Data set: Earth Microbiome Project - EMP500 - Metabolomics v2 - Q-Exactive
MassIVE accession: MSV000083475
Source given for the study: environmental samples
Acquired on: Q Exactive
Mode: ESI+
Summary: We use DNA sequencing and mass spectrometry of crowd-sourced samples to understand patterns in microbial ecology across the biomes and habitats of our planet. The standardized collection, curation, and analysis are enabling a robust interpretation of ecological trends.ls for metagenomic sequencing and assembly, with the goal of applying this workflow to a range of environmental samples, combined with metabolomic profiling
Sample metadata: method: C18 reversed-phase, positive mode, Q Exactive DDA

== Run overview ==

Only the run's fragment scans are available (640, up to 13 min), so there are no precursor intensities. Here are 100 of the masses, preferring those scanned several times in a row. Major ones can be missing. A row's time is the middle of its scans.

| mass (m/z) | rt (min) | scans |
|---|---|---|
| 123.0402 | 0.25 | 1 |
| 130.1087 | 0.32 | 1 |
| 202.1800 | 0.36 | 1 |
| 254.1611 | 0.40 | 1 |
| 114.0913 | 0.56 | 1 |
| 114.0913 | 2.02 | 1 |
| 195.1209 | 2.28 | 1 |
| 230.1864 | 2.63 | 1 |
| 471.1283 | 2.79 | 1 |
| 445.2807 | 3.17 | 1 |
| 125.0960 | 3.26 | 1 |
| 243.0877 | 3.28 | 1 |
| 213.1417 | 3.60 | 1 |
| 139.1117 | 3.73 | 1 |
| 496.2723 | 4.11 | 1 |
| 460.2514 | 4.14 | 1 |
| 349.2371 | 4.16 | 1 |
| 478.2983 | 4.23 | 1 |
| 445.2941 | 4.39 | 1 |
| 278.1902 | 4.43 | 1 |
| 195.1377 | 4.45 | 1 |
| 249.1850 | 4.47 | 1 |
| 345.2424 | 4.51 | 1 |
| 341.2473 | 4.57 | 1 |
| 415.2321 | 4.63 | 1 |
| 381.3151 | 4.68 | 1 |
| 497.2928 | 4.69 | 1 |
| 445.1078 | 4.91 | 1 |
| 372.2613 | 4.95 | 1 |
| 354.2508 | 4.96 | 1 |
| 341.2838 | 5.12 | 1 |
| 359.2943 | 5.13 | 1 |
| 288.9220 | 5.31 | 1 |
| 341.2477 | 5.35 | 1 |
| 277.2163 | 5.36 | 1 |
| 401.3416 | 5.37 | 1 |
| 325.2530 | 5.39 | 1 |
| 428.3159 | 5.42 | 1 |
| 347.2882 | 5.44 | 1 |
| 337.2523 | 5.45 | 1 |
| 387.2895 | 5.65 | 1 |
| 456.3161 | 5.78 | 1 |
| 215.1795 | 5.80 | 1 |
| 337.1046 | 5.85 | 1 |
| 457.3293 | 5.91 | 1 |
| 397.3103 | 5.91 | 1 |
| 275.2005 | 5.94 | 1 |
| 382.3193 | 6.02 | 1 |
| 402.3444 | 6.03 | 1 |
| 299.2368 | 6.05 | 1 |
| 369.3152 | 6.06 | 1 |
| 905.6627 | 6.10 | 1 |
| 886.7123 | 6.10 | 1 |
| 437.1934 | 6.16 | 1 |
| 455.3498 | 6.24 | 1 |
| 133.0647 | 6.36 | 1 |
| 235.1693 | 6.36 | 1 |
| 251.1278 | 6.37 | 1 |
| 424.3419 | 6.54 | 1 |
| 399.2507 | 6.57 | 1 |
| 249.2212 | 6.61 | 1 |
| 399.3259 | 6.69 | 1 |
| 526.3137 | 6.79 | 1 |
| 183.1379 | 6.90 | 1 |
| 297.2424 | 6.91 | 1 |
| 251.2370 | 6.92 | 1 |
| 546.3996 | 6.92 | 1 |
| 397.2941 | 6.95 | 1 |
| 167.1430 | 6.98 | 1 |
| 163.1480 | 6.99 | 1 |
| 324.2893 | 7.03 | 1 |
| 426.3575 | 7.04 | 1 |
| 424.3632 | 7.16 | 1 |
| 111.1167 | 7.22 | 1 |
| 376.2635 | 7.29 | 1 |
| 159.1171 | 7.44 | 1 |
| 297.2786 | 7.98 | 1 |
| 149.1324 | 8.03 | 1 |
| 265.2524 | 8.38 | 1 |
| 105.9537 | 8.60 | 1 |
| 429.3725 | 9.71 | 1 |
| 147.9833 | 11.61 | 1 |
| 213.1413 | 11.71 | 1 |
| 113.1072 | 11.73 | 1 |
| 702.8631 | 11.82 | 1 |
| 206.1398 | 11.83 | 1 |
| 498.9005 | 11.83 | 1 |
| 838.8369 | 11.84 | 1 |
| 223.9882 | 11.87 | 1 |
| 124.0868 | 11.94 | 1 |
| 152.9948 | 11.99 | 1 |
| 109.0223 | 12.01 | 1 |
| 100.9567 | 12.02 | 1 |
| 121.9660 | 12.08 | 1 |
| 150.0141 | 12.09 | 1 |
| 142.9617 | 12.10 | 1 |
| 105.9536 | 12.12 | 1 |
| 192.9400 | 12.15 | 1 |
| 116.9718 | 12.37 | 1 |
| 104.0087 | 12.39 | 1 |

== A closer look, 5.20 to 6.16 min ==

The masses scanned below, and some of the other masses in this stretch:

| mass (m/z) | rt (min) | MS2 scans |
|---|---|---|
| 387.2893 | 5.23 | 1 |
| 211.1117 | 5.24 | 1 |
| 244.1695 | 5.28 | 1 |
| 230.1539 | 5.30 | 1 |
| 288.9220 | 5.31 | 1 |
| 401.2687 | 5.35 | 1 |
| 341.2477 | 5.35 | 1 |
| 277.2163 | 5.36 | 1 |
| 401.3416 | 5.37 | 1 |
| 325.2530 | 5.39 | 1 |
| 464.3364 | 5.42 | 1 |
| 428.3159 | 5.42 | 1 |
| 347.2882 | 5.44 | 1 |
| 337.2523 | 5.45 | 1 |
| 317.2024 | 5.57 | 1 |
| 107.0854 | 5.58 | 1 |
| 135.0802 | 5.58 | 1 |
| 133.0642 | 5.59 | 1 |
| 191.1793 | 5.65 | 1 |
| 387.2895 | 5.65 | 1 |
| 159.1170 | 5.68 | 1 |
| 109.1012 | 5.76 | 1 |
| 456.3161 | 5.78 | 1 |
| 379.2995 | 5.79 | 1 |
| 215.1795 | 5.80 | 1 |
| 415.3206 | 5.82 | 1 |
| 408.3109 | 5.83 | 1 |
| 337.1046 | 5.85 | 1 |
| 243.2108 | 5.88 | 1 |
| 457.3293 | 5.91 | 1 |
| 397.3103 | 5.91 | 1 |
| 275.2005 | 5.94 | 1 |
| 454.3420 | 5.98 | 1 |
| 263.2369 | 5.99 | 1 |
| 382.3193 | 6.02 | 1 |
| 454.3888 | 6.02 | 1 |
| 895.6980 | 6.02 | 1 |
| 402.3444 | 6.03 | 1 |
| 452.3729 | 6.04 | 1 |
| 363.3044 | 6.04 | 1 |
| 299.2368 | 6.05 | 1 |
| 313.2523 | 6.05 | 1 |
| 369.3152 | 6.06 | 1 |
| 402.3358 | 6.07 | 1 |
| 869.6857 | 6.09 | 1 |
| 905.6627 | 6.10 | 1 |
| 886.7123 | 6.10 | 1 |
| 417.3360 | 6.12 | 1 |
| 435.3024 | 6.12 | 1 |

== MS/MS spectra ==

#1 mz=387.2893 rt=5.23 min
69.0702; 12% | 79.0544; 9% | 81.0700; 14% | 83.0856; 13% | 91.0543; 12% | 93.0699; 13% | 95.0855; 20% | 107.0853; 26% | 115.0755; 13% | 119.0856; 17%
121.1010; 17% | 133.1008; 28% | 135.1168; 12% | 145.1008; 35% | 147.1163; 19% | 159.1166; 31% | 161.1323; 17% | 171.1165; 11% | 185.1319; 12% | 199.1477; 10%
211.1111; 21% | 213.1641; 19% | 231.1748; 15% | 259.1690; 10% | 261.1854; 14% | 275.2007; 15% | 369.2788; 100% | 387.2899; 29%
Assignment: The ion is C25H39O3+. Confidence 1.00. Likely class: Steroids and steroid derivatives.
Peaks:
- m/z 387.2899 C25H39O3+ precursor
- m/z 369.2788 C25H37O2+
- m/z 275.2007 C18H27O2+
- m/z 261.1854 C17H25O2+
- m/z 259.1690 C17H23O2+
- m/z 231.1748 C16H23O+
- m/z 213.1641 C16H21+
- m/z 211.1111 C15H15O+
- m/z 199.1477 C15H19+
- m/z 185.1319 C14H17+
- m/z 171.1165 C13H15+
- m/z 161.1323 C12H17+
- m/z 159.1166 C12H15+
- m/z 147.1163 C11H15+
- m/z 145.1008 C11H13+
- m/z 135.1168 C10H15+
- m/z 133.1008 C10H13+
- m/z 121.1010 C9H13+
- m/z 119.0856 C9H11+
- m/z 115.0755 C6H11O2+
- m/z 107.0853 C8H11+
- m/z 95.0855 C7H11+
- m/z 93.0699 C7H9+
- m/z 91.0543 C7H7+
- m/z 83.0856 C6H11+
- m/z 81.0700 C6H9+
- m/z 79.0544 C6H7+
- m/z 69.0702 C5H9+

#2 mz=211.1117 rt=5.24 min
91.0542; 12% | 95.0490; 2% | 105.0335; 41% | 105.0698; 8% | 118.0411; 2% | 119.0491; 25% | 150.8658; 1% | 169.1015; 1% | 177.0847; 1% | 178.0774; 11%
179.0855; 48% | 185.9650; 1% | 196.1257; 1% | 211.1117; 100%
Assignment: The ion is C15H15O+. Confidence 0.98.
Peaks:
- m/z 211.1117 C15H15O+ precursor
- m/z 179.0855 C14H11+
- m/z 178.0774 C14H10+•
- m/z 119.0491 C8H7O+
- m/z 105.0698 C8H9+
- m/z 105.0335 C7H5O+
- m/z 91.0542 C7H7+

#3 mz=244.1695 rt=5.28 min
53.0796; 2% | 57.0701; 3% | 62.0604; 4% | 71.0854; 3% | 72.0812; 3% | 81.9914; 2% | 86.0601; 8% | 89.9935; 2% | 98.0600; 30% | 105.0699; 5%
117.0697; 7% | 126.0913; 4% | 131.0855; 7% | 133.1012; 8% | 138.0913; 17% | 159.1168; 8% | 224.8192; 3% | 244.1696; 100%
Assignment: Best ion formula, uncertain: C16H22NO+. Confidence 0.88.
Peaks:
- m/z 244.1696 C16H22NO+ precursor
- m/z 159.1168 C12H15+
- m/z 138.0913 C8H12NO+
- m/z 133.1012 C10H13+
- m/z 131.0855 C10H11+
- m/z 126.0913 C7H12NO+
- m/z 117.0697 C9H9+
- m/z 105.0699 C8H9+
- m/z 98.0600 C5H8NO+
- m/z 86.0601 C4H8NO+
- m/z 72.0812 C4H10N+
- m/z 71.0854 C5H11+
- m/z 62.0604 C2H8NO+
- m/z 57.0701 C4H9+

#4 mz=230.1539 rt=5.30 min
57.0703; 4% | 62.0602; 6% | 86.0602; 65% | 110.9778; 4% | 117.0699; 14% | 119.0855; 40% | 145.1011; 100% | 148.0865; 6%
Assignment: The ion is C15H20NO+. Confidence 0.99.
Peaks:
- m/z 145.1011 C11H13+
- m/z 119.0855 C9H11+
- m/z 117.0699 C9H9+
- m/z 86.0602 C4H8NO+
- m/z 62.0602 C2H8NO+

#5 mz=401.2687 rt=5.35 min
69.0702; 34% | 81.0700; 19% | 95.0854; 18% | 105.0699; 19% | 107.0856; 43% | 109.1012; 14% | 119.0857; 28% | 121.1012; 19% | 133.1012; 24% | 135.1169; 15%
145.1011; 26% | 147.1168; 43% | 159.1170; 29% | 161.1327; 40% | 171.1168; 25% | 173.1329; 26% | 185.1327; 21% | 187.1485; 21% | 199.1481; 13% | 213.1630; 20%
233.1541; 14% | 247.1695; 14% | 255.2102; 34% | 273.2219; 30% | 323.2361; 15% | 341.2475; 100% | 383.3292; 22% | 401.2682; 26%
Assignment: Likely formula C25H36O4 ([M+H]+, ion C25H37O4+). Confidence 0.78.
Peaks:
- m/z 401.2682 C25H37O4+ precursor
- m/z 341.2475 C23H33O2+
- m/z 323.2361 C23H31O+
- m/z 273.2219 C19H29O+
- m/z 255.2102 C19H27+
- m/z 247.1695 C16H23O2+
- m/z 233.1541 C15H21O2+
- m/z 213.1630 C16H21+
- m/z 199.1481 C15H19+
- m/z 187.1485 C14H19+
- m/z 185.1327 C14H17+
- m/z 173.1329 C13H17+
- m/z 171.1168 C13H15+
- m/z 161.1327 C12H17+
- m/z 159.1170 C12H15+
- m/z 147.1168 C11H15+
- m/z 145.1011 C11H13+
- m/z 135.1169 C10H15+
- m/z 133.1012 C10H13+
- m/z 121.1012 C9H13+
- m/z 119.0857 C9H11+
- m/z 109.1012 C8H13+
- m/z 107.0856 C8H11+
- m/z 105.0699 C8H9+
- m/z 95.0854 C7H11+
- m/z 81.0700 C6H9+
- m/z 69.0702 C5H9+
Possible structures for C25H36O4 [M+H]+ (probability):
- CC(=O)OC1CCC2(C)C(CCC3C4=CCC(C5COC(=O)C5)C4(C)CCC32)C1, p=0.43
- CC(=O)OC1CCC2(C)C(CCC3C4=CCC(C5CCOC5=O)C4(C)CCC32)C1, p=0.05
- C=C1CC2(CCC3(C)C(CCC4C3CCC3(C)C(OC(C)=O)CCC43)C2)OC1=O, p=0.04
- other, p=0.48

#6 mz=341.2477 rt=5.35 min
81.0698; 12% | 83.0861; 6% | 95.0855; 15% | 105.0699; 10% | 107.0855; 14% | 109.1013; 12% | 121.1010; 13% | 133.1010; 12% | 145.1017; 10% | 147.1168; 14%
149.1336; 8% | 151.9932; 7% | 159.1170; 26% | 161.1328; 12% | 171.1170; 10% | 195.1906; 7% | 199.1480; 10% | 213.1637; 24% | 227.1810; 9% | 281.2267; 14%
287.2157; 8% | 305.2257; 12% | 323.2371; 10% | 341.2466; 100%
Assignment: The ion is C23H33O2+. Confidence 1.00. Likely class: Steroids and steroid derivatives.
Peaks:
- m/z 341.2466 C23H33O2+ precursor
- m/z 323.2371 C23H31O+
- m/z 305.2257 C23H29+
- m/z 281.2267 C21H29+
- m/z 213.1637 C16H21+
- m/z 199.1480 C15H19+
- m/z 171.1170 C13H15+
- m/z 161.1328 C12H17+
- m/z 159.1170 C12H15+
- m/z 147.1168 C11H15+
- m/z 145.1017 C11H13+
- m/z 133.1010 C10H13+
- m/z 121.1010 C9H13+
- m/z 109.1013 C8H13+
- m/z 107.0855 C8H11+
- m/z 105.0699 C8H9+
- m/z 95.0855 C7H11+
- m/z 83.0861 C6H11+
- m/z 81.0698 C6H9+

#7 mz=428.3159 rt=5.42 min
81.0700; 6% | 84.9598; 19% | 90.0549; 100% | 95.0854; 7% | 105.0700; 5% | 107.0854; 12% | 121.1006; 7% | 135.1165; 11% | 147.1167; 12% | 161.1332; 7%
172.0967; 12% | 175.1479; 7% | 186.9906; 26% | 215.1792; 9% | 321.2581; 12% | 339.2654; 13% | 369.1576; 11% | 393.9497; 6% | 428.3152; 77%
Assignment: The ion is C27H42NO3+. Confidence 0.99.
Peaks:
- m/z 428.3152 C27H42NO3+ precursor
- m/z 321.2581 C24H33+
- m/z 215.1792 C16H23+
- m/z 175.1479 C13H19+
- m/z 172.0967 C8H14NO3+
- m/z 161.1332 C12H17+
- m/z 147.1167 C11H15+
- m/z 135.1165 C10H15+
- m/z 121.1006 C9H13+
- m/z 107.0854 C8H11+
- m/z 105.0700 C8H9+
- m/z 95.0854 C7H11+
- m/z 90.0549 C3H8NO2+
- m/z 81.0700 C6H9+

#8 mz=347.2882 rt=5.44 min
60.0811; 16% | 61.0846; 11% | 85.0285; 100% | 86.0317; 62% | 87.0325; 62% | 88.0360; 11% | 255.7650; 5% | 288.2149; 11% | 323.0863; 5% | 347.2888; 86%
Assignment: Neutral losses: C3H9N to 288.2149. Low-mass fragments fit 85.0285 C4H5O2+, 60.0811 C3H10N+. Often a marker: 85.0285 (the acylcarnitine marker); isomers are possible. No confident formula. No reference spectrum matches.

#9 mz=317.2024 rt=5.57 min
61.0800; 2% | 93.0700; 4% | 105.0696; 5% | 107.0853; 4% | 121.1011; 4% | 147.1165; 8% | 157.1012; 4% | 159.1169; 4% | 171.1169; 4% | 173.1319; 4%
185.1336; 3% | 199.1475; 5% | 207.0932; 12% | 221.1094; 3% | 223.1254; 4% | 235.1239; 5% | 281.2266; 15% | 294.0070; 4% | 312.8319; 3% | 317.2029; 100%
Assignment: Neutral losses: HCl to 281.2266. Low-mass fragments fit 173.1319 C13H17+, 171.1169 C13H15+, 159.1169 C12H15+, 157.1012 C12H13+, 147.1165 C11H15+, 121.1011 C9H13+, 107.0853 C8H11+, 105.0696 C8H9+, 93.0700 C7H9+. Ranked ion formulas (unconfirmed): C21H30Cl+ 0.34. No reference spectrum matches.

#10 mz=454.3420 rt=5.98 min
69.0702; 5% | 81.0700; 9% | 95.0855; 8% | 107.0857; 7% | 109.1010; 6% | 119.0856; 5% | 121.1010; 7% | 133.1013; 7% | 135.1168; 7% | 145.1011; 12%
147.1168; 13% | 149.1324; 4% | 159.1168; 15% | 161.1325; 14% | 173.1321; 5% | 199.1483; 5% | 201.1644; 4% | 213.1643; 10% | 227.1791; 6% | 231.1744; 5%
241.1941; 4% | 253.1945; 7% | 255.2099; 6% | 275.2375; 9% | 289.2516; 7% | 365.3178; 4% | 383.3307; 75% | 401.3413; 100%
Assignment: Low-mass fragments fit 161.1325 C12H17+, 159.1168 C12H15+, 147.1168 C11H15+, 145.1011 C11H13+, 135.1168 C10H15+, 133.1013 C10H13+, 121.1010 C9H13+, 109.1010 C8H13+, 107.0857 C8H11+, 95.0855 C7H11+, 81.0700 C6H9+, 69.0702 C5H9+. No confident formula. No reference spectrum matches.

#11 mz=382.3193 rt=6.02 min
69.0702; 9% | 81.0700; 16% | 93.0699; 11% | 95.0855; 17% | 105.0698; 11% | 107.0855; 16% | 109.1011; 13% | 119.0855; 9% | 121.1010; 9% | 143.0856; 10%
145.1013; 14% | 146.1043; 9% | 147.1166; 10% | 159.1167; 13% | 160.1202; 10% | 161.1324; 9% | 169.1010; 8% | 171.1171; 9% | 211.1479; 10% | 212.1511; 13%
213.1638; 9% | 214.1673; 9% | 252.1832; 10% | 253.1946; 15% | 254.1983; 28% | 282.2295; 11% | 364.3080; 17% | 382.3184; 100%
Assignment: Best ion formula, uncertain: C27H41O+. What was isolated is the M+1 isotope of that ion. Confidence 0.69.

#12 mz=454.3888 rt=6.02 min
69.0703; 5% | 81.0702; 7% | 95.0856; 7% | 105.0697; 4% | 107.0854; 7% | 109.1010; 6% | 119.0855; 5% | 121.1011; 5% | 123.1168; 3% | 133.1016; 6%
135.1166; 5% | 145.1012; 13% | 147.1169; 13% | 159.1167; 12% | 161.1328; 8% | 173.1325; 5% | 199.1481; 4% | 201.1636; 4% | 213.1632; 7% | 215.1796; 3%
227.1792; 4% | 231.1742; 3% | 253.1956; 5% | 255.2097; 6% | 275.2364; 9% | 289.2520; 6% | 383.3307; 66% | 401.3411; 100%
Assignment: 5beta-cholestane-3alpha,7alpha,12alpha,26-tetrol, CC(CO)CCCC(C)C1CCC2C3C(O)CC4CC(O)CCC4(C)C3CC(O)C12C or a close isomer (C27H48O4, [M+NH4]+). Confidence 0.91. Likely class: Steroids and steroid derivatives.
Peaks:
- m/z 401.3411 C27H45O2+
- m/z 383.3307 C27H43O+
- m/z 213.1632 C16H21+
- m/z 173.1325 C13H17+
- m/z 161.1328 C12H17+
- m/z 159.1167 C12H15+
- m/z 147.1169 C11H15+
- m/z 145.1012 C11H13+
- m/z 135.1166 C10H15+
- m/z 133.1016 C10H13+
- m/z 121.1011 C9H13+
- m/z 119.0855 C9H11+
- m/z 109.1010 C8H13+
- m/z 107.0854 C8H11+
- m/z 105.0697 C8H9+
- m/z 95.0856 C7H11+
- m/z 81.0702 C6H9+
- m/z 69.0703 C5H9+
Possible structures for C27H48O4 [M+NH4]+ (probability):
- 5beta-cholestane-3alpha,7alpha,12alpha,26-tetrol, CC(CO)CCCC(C)C1CCC2C3C(O)CC4CC(O)CCC4(C)C3CC(O)C12C, p=0.27
- 5beta-Cholestane-3alpha,7alpha,12alpha,23-tetrol, CC(C)CC(O)CC(C)C1CCC2C3C(O)CC4CC(O)CCC4(C)C3CC(O)C12C, p=0.05
- Cholestane-3,7,12,25-tetrol, CC(CCCC(C)(C)O)C1CCC2C3C(O)CC4CC(O)CCC4(C)C3CC(O)C12C, p=0.04
- 5alpha-Cholestane-3alpha,7alpha,16alpha,26-tetrol, CC(CO)CCCC(C)C1C(O)CC2C3C(O)CC4CC(O)CCC4(C)C3CCC21C, p=0.04
- 5beta-cholestane-3alpha,7alpha,12alpha,24-tetrol, CC(C)C(O)CCC(C)C1CCC2C3C(O)CC4CC(O)CCC4(C)C3CC(O)C12C, p=0.03
- other, p=0.57

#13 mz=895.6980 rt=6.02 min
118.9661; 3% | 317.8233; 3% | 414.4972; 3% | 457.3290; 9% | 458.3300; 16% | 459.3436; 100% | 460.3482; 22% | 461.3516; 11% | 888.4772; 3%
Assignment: Appears at about the same time as scan 12, and the two masses fit one molecule, C27H48O4, as [M+NH4]+ there and [2M+Na]+ here. So this ion is probably C54H96NaO8+.
Peaks:
- m/z 459.3436 C27H48NaO4+
- m/z 457.3290 C27H46NaO4+

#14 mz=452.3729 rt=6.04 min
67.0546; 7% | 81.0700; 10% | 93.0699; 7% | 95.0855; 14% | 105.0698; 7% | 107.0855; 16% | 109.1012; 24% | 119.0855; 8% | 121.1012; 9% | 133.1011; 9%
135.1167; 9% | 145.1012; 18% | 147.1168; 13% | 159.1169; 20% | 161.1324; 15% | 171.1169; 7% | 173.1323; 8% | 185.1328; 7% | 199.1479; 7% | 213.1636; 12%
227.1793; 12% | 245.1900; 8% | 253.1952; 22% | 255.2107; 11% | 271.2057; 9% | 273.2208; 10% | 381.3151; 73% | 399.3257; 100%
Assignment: Likely formula C27H46O4 ([M+NH4]+, ion C27H50NO4+). Confidence 0.95. Likely class: Steroids and steroid derivatives.
Peaks:
- m/z 399.3257 C27H43O2+
- m/z 381.3151 C27H41O+
- m/z 245.1900 C17H25O+
- m/z 227.1793 C17H23+
- m/z 213.1636 C16H21+
- m/z 199.1479 C15H19+
- m/z 185.1328 C14H17+
- m/z 173.1323 C13H17+
- m/z 171.1169 C13H15+
- m/z 161.1324 C12H17+
- m/z 159.1169 C12H15+
- m/z 147.1168 C11H15+
- m/z 145.1012 C11H13+
- m/z 135.1167 C10H15+
- m/z 133.1011 C10H13+
- m/z 121.1012 C9H13+
- m/z 119.0855 C9H11+
- m/z 109.1012 C8H13+
- m/z 107.0855 C8H11+
- m/z 105.0698 C8H9+
- m/z 95.0855 C7H11+
- m/z 93.0699 C7H9+
- m/z 81.0700 C6H9+
- m/z 67.0546 C5H7+
Possible structures for C27H46O4 [M+NH4]+ (probability):
- 3alpha,7alpha,12alpha-trihydroxy-5beta-cholestan-26-al, CC(C=O)CCCC(C)C1CCC2C3C(O)CC4CC(O)CCC4(C)C3CC(O)C12C, p=0.12
- 5-Cholestene-3beta,7alpha,12alpha,25-tetrol, CC(CCCC(C)(C)O)C1CCC2C3C(O)C=C4CC(O)CCC4(C)C3CC(O)C12C, p=0.04
- CC(CCC(O)C(C)(C)O)C1CCC2C3C(O)CC4CC(=O)CCC4(C)C3CCC12C, p=0.03
- other, p=0.81

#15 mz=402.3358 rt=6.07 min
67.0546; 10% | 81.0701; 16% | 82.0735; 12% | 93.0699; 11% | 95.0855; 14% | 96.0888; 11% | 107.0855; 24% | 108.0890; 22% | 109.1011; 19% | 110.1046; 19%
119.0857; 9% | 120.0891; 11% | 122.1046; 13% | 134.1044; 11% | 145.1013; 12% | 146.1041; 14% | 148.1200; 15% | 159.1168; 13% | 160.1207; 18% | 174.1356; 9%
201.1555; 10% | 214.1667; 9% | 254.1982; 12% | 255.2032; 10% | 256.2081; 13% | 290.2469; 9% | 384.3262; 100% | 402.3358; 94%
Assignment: Neutral losses: H2O to 384.3262. Ranked ion formulas (unconfirmed): C26H44NO2+ 0.84. The first would be C26H43NO2 as [M+H]+. If C26H44NO2+: fragment formulas: 384.3262 C26H42NO+, 290.2469 C19H32NO+, 159.1168 C12H15+, 145.1013 C11H13+, 119.0857 C9H11+, 109.1011 C8H13+, 107.0855 C8H11+, 95.0855 C7H11+, 93.0699 C7H9+, 81.0701 C6H9+, 67.0546 C5H7+. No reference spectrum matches.

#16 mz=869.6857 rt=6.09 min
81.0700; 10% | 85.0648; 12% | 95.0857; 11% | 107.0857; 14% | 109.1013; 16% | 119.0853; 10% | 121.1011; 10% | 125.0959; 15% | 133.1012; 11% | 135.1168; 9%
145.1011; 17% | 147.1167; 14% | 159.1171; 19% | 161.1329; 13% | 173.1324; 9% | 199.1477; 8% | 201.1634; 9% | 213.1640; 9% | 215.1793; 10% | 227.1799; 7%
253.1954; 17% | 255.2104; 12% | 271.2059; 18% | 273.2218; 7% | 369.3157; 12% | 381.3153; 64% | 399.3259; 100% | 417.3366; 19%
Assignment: Elutes with scan 14, and the two masses fit one molecule, C27H46O4, as [M+NH4]+ there and [2M+H]+ here. So this ion is probably C54H93O8+.
Peaks:
- m/z 417.3366 C27H45O3+
- m/z 399.3259 C27H43O2+
- m/z 381.3153 C27H41O+
- m/z 369.3157 C26H41O+
- m/z 273.2218 C19H29O+
- m/z 271.2059 C19H27O+
- m/z 255.2104 C19H27+
- m/z 253.1954 C19H25+
- m/z 227.1799 C17H23+
- m/z 215.1793 C16H23+
- m/z 213.1640 C16H21+
- m/z 201.1634 C15H21+
- m/z 199.1477 C15H19+
- m/z 173.1324 C13H17+
- m/z 161.1329 C12H17+
- m/z 159.1171 C12H15+
- m/z 147.1167 C11H15+
- m/z 145.1011 C11H13+
- m/z 135.1168 C10H15+
- m/z 133.1012 C10H13+
- m/z 125.0959 C8H13O+
- m/z 121.1011 C9H13+
- m/z 119.0853 C9H11+
- m/z 109.1013 C8H13+
- m/z 107.0857 C8H11+
- m/z 95.0857 C7H11+
- m/z 85.0648 C5H9O+
- m/z 81.0700 C6H9+

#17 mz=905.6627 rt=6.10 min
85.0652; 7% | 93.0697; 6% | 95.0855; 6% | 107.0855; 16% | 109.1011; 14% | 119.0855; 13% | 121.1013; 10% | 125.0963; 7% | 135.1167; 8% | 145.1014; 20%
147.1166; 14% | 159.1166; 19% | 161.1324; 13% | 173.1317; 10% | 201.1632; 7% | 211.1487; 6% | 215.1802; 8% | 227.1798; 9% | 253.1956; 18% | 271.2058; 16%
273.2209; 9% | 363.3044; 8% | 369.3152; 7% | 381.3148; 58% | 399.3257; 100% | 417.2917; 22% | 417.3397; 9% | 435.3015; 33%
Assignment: Low-mass fragments fit 161.1324 C12H17+, 159.1166 C12H15+, 147.1166 C11H15+, 145.1014 C11H13+, 135.1167 C10H15+, 125.0963 C8H13O+, 121.1013 C9H13+, 119.0855 C9H11+, 109.1011 C8H13+, 107.0855 C8H11+, 95.0855 C7H11+, 93.0697 C7H9+, 85.0652 C5H9O+. No confident formula. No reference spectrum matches.

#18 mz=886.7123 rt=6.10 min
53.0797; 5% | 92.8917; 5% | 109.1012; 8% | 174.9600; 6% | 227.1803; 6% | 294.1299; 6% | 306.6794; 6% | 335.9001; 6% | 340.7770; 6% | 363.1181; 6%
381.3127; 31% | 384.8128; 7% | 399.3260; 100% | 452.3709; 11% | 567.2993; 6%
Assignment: Comes out with scan 14, and the two masses fit one molecule, C27H46O4, as [M+NH4]+ there and [2M+NH4]+ here. Tentatively C=CCOCCCC(C)C1CCC2C3C(O)CC4CC(O)CCC4(C)C3CC(O)C12C or a related isomer (C27H46O4, [2M+NH4]+). Another ion of the same compound would help confirm this. Confidence 0.51.
Peaks:
- m/z 399.3260 C27H43O2+
- m/z 109.1012 C8H13+

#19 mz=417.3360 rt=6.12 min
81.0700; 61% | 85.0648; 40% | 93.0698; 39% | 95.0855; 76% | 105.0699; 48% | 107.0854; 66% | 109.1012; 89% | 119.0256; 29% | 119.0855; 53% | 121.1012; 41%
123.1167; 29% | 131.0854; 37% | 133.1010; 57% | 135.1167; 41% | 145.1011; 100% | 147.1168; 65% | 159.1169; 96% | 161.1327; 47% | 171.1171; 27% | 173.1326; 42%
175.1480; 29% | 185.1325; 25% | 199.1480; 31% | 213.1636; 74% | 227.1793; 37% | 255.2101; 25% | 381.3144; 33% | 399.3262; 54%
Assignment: The ion is C27H45O3+. Confidence 1.00.
Peaks:
- m/z 399.3262 C27H43O2+
- m/z 381.3144 C27H41O+
- m/z 255.2101 C19H27+
- m/z 227.1793 C17H23+
- m/z 213.1636 C16H21+
- m/z 199.1480 C15H19+
- m/z 185.1325 C14H17+
- m/z 175.1480 C13H19+
- m/z 173.1326 C13H17+
- m/z 171.1171 C13H15+
- m/z 161.1327 C12H17+
- m/z 159.1169 C12H15+
- m/z 147.1168 C11H15+
- m/z 145.1011 C11H13+
- m/z 135.1167 C10H15+
- m/z 133.1010 C10H13+
- m/z 131.0854 C10H11+
- m/z 123.1167 C9H15+
- m/z 121.1012 C9H13+
- m/z 119.0855 C9H11+
- m/z 109.1012 C8H13+
- m/z 107.0854 C8H11+
- m/z 105.0699 C8H9+
- m/z 95.0855 C7H11+
- m/z 93.0698 C7H9+
- m/z 85.0648 C5H9O+
- m/z 81.0700 C6H9+

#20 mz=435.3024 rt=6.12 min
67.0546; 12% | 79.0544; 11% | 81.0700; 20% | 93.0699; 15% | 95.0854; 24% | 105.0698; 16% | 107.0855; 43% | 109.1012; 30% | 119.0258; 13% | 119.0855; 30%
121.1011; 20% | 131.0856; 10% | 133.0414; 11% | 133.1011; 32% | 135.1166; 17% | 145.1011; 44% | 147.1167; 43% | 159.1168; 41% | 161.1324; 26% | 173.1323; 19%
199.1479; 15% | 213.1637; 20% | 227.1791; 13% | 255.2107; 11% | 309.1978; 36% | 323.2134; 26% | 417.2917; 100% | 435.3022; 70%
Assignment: Best ion formula, uncertain: C28H44KO+. Another ion of the same compound would help confirm this. Confidence 0.60.
Peaks:
- m/z 435.3022 C28H44KO+ precursor
- m/z 417.2917 C28H42K+
- m/z 323.2134 C21H32K+
- m/z 309.1978 C20H30K+
- m/z 255.2107 C19H27+
- m/z 227.1791 C17H23+
- m/z 213.1637 C16H21+
- m/z 199.1479 C15H19+
- m/z 173.1323 C13H17+
- m/z 161.1324 C12H17+
- m/z 159.1168 C12H15+
- m/z 147.1167 C11H15+
- m/z 145.1011 C11H13+
- m/z 135.1166 C10H15+
- m/z 133.1011 C10H13+
- m/z 133.0414 C7H10K+
- m/z 131.0856 C10H11+
- m/z 121.1011 C9H13+
- m/z 119.0855 C9H11+
- m/z 119.0258 C6H8K+
- m/z 109.1012 C8H13+
- m/z 107.0855 C8H11+
- m/z 105.0698 C8H9+
- m/z 95.0854 C7H11+
- m/z 93.0699 C7H9+
- m/z 81.0700 C6H9+
- m/z 79.0544 C6H7+
- m/z 67.0546 C5H7+

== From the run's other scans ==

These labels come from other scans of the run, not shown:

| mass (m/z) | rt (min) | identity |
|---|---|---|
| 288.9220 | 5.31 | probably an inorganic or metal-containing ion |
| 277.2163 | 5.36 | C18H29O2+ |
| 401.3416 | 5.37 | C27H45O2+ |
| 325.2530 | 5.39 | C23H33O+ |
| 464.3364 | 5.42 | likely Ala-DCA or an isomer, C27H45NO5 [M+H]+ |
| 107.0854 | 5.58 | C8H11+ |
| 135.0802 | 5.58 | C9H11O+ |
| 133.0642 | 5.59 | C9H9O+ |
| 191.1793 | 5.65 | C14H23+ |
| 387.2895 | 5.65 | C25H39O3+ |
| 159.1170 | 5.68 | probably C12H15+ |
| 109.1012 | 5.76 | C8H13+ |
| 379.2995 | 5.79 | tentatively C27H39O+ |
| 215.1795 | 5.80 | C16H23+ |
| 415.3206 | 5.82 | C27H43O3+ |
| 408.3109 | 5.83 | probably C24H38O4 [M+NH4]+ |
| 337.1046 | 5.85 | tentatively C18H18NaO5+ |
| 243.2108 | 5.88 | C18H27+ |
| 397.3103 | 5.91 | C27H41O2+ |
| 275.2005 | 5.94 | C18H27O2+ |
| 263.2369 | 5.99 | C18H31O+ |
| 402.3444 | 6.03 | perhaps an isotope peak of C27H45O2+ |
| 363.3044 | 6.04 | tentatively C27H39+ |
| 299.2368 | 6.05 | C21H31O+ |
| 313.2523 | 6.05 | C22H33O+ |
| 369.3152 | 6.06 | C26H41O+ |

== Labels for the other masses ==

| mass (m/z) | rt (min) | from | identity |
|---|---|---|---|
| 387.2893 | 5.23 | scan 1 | C25H39O3+ |
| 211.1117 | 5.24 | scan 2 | C15H15O+ |
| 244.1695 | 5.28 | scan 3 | tentatively C16H22NO+ |
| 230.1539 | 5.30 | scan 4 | C15H20NO+ |
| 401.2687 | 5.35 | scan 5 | probably C25H36O4 [M+H]+ |
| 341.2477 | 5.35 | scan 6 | C23H33O2+ |
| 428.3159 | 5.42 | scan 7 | C27H42NO3+ |
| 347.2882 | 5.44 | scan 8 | no label |
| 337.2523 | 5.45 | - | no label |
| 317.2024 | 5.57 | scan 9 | no label |
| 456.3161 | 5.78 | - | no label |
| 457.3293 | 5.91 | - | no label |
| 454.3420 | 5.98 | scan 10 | no label |
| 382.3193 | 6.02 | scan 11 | perhaps an isotope peak of C27H41O+ |
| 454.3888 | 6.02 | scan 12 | 5beta-cholestane-3alpha,7alpha,12alpha,26-tetrol or an isomer, C27H48O4 [M+NH4]+ |
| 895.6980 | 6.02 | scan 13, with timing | probably [2M+Na]+ of the molecule that gives 454.3888 (C27H48O4) |
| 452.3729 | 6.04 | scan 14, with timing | probably [M+NH4]+ of the molecule that gives 886.7123 (C27H46O4) |
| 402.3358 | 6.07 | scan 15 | no label |
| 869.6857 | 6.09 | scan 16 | probably C27H46O4 [2M+H]+ |
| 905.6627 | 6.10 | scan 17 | no label |
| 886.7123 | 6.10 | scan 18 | tentatively C=CCOCCCC(C)C1CCC2C3C(O)CC4CC(O)CCC4(C)C3CC(O)C12C or an isomer, C27H46O4 [2M+NH4]+ |
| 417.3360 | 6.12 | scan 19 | C27H45O3+ |
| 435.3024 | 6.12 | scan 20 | tentatively C28H44KO+ |

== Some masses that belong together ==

- At 6.02 min, 2 masses probably come from one molecule, 5beta-cholestane-3alpha,7alpha,12alpha,26-tetrol or an isomer (C27H48O4): 454.3888 [M+NH4]+ and 895.6980 [2M+Na]+.
- At 6.10 min, 2 masses probably come from one molecule, tentatively C=CCOCCCC(C)C1CCC2C3C(O)CC4CC(O)CCC4(C)C3CC(O)C12C or an isomer (C27H46O4): 886.7123 [2M+NH4]+ and 452.3729 [M+NH4]+.